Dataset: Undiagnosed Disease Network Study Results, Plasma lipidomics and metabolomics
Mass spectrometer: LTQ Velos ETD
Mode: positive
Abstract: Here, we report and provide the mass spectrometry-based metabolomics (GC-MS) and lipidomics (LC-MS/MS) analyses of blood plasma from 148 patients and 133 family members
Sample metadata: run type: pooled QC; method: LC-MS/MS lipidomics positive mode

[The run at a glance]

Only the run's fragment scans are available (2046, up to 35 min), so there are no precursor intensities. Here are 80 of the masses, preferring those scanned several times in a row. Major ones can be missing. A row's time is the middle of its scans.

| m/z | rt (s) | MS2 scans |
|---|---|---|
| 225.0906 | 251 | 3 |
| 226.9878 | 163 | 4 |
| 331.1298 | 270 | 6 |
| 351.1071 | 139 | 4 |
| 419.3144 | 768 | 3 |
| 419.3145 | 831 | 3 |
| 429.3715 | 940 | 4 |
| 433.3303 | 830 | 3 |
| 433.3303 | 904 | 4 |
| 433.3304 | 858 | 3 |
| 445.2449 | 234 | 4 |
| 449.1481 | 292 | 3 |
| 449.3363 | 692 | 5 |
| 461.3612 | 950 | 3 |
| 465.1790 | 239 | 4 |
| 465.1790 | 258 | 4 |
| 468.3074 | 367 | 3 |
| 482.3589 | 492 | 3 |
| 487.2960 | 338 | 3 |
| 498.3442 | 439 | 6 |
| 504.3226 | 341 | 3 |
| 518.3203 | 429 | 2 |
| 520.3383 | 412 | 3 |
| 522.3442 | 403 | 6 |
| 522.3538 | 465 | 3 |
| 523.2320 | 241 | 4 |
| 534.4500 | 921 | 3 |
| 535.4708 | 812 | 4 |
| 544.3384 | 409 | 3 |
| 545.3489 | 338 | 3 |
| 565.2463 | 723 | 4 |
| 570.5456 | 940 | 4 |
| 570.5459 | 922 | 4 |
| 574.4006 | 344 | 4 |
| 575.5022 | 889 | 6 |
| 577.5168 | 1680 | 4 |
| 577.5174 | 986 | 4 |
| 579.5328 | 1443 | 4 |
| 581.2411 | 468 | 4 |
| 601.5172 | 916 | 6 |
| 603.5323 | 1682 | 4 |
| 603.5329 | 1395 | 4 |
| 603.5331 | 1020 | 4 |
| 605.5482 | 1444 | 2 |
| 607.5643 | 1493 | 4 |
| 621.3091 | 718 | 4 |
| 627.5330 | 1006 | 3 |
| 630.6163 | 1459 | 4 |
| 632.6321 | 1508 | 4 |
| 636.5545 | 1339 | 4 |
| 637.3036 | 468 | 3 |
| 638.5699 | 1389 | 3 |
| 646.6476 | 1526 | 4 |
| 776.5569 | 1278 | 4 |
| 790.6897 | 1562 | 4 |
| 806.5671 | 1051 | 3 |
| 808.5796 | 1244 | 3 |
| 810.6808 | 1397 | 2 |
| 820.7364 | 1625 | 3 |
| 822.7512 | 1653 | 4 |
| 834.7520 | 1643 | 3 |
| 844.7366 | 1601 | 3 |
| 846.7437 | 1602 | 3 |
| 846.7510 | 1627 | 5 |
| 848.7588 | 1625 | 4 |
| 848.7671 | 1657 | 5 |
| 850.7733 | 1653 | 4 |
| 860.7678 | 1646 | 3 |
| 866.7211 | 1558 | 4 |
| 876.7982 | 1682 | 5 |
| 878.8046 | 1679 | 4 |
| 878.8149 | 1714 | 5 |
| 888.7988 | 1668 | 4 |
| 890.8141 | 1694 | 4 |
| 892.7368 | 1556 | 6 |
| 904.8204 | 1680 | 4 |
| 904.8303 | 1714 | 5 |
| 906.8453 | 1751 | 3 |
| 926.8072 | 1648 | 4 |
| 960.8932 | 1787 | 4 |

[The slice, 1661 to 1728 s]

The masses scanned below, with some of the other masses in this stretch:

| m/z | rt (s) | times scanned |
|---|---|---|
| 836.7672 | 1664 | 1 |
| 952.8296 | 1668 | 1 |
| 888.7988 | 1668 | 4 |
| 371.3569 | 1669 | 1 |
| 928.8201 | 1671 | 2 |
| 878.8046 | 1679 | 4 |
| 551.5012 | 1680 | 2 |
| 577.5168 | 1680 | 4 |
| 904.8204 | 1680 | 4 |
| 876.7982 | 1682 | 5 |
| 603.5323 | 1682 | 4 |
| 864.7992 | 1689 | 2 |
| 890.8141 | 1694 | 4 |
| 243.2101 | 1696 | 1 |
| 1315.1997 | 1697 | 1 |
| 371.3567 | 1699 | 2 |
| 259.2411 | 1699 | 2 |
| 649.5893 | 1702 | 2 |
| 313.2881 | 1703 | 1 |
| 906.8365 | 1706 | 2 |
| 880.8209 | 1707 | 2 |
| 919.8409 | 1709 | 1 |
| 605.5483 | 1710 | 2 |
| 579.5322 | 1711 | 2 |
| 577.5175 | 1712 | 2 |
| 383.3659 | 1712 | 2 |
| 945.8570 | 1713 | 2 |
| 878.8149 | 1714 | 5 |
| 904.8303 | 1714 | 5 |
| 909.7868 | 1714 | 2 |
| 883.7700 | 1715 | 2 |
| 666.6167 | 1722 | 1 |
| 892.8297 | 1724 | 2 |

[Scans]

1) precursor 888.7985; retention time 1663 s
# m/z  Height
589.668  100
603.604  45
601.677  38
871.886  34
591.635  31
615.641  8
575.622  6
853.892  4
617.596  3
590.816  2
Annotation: Best ion formula, uncertain: C56H106NO6+.

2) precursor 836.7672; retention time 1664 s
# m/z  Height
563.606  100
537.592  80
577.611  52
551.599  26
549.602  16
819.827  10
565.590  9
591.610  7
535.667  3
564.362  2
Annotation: Best ion formula, uncertain: C52H102NO6+. This scan alone may not settle the call.

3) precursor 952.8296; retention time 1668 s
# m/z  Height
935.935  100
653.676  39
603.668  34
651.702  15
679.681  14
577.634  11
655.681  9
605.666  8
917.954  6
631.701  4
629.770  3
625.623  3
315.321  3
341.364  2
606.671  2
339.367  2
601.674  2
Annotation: The ion is C61H110NO6+. This scan alone may not settle the call.

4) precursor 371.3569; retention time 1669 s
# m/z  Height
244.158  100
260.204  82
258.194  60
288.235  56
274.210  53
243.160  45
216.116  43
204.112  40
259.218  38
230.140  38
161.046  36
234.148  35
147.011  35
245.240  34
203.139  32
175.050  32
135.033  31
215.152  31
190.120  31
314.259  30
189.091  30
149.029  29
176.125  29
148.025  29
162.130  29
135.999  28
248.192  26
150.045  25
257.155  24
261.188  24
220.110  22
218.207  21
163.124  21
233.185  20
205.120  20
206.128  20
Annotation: Best ion formula, uncertain: C27H45+. The selected precursor is its M+2 isotope peak.

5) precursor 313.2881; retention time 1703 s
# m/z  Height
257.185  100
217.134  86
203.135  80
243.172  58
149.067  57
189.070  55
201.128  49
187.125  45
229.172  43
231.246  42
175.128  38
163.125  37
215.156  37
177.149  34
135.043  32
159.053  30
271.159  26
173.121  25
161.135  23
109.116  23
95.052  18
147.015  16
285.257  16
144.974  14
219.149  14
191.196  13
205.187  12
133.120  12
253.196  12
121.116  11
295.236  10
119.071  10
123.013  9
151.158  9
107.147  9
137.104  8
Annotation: Neutral losses: C2H4 to 285.257. No formula scored well. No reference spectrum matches.

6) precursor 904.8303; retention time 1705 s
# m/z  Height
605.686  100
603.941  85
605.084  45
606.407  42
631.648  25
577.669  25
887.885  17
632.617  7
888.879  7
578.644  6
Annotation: Best ion formula, uncertain: C57H110NO6+. Much of the strong signal is not assigned to this ion.

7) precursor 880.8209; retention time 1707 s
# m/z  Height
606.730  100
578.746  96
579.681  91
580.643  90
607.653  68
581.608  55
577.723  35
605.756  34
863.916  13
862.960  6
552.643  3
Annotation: Best ion formula, uncertain: C55H108NO6+. The selected precursor is its M+2 isotope peak.

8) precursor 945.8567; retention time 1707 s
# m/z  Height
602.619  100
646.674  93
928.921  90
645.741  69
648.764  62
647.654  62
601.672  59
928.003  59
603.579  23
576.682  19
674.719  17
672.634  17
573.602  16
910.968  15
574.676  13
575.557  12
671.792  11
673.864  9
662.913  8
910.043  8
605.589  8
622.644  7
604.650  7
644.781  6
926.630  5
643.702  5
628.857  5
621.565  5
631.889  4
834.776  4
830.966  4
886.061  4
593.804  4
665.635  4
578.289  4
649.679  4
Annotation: Best ion formula, uncertain: C59H113N2O6+. Another ion of the same compound would help confirm this.

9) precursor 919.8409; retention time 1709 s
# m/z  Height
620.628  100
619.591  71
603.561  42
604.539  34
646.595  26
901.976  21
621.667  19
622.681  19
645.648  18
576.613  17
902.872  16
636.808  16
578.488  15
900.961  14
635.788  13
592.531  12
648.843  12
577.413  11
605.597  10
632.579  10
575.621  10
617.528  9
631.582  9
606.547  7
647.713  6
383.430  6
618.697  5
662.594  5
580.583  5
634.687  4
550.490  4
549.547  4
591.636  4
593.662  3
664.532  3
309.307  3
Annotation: Best ion formula, uncertain: C57H111N2O6+. Another ion of the same compound would help confirm this.

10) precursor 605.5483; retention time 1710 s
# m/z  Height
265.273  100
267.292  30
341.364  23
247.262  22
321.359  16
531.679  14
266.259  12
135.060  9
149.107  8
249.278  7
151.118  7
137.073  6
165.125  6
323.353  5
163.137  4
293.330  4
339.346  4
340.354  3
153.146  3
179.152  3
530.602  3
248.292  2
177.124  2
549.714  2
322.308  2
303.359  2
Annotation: The ion is C39H73O4+. This scan alone may not settle the call. Much of the strong signal is not assigned to this ion.

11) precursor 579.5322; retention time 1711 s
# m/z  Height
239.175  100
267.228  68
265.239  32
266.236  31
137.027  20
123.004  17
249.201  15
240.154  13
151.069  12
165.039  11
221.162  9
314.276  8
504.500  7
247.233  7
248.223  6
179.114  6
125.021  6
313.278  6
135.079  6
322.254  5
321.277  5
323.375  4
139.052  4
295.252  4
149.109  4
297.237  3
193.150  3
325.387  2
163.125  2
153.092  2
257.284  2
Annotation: The ion is C37H71O4+. This scan alone may not settle the call.

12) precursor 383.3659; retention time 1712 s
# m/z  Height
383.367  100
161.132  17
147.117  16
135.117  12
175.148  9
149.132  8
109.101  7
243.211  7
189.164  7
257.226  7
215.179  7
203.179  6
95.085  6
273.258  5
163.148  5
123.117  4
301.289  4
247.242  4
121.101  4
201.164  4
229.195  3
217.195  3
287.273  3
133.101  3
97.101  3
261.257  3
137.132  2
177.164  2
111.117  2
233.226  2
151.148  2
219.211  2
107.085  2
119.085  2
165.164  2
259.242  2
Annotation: The ion is C28H47+.
Peaks: 95.085 C7H11+; 97.101 C7H13+; 107.085 C8H11+; 109.101 C8H13+; 111.117 C8H15+; 119.085 C9H11+; 121.101 C9H13+; 123.117 C9H15+; 133.101 C10H13+; 135.117 C10H15+; 137.132 C10H17+; 147.117 C11H15+; 149.132 C11H17+; 151.148 C11H19+; 161.132 C12H17+; 163.148 C12H19+; 165.164 C12H21+; 175.148 C13H19+; 177.164 C13H21+; 189.164 C14H21+; 201.164 C15H21+; 203.179 C15H23+; 215.179 C16H23+; 217.195 C16H25+; 219.211 C16H27+; 229.195 C17H25+; 233.226 C17H29+; 243.211 C18H27+; 247.242 C18H31+; 257.226 C19H29+; 259.242 C19H31+; 261.257 C19H33+; 273.258 C20H33+; 287.273 C21H35+; 301.289 C22H37+; 383.367 precursor

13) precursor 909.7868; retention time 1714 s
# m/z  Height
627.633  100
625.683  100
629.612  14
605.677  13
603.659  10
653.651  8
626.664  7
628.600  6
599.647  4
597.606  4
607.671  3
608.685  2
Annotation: The ion is C57H106NaO6+. This scan alone may not settle the call.

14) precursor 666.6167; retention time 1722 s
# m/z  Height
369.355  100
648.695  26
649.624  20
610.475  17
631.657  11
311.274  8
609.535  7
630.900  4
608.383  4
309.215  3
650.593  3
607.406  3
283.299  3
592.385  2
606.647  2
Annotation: Best ion formula, uncertain: C45H80NO2+.

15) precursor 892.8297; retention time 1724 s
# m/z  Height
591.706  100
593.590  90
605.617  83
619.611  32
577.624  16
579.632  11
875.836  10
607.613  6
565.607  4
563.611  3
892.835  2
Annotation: Best ion formula, uncertain: C56H110NO6+.

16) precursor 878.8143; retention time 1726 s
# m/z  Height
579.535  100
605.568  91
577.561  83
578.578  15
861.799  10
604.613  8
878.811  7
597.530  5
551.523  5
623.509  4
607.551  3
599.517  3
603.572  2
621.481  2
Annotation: Best ion formula, uncertain: C55H108NO6+.

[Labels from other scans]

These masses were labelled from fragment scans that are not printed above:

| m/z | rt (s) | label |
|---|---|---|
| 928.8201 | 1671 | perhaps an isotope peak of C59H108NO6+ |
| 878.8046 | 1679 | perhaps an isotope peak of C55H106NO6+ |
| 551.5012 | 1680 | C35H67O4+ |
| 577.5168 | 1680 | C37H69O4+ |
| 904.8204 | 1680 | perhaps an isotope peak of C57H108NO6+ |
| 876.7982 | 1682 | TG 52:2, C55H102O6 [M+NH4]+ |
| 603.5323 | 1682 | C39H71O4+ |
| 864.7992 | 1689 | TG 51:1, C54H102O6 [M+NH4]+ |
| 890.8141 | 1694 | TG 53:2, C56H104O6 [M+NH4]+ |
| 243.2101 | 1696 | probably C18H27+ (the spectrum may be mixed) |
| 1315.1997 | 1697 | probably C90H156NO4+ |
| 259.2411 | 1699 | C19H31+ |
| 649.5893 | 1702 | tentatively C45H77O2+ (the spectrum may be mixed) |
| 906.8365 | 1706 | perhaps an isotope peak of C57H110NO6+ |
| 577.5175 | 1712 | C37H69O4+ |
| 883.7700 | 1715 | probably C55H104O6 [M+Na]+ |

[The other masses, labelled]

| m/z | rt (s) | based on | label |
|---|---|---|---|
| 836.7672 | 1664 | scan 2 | tentatively C52H102NO6+ |
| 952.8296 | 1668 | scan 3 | probably C61H110NO6+ |
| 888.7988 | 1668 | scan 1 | tentatively C56H106NO6+ |
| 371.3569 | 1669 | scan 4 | perhaps an isotope peak of C27H45+ |
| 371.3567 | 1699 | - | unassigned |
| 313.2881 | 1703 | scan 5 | unassigned |
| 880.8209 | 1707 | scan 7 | perhaps an isotope peak of C55H108NO6+ |
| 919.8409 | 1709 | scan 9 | tentatively C57H111N2O6+ |
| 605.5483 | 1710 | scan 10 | probably C39H73O4+ (the spectrum may be mixed) |
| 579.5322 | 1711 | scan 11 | probably C37H71O4+ |
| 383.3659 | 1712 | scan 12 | C28H47+ |
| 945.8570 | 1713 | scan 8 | tentatively C59H113N2O6+ |
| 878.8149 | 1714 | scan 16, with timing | probably [M+NH4]+ of the molecule that gives 883.7700 (C55H104O6) |
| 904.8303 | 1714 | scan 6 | tentatively C57H110NO6+ (the spectrum may be mixed) |
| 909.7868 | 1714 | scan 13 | probably C57H106NaO6+ |
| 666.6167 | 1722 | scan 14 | tentatively C45H80NO2+ |
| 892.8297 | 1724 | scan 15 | tentatively C56H110NO6+ |

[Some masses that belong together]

- At 1715 s, 2 masses probably come from one molecule, C55H104O6: 883.7700 [M+Na]+ and 878.8149 [M+NH4]+.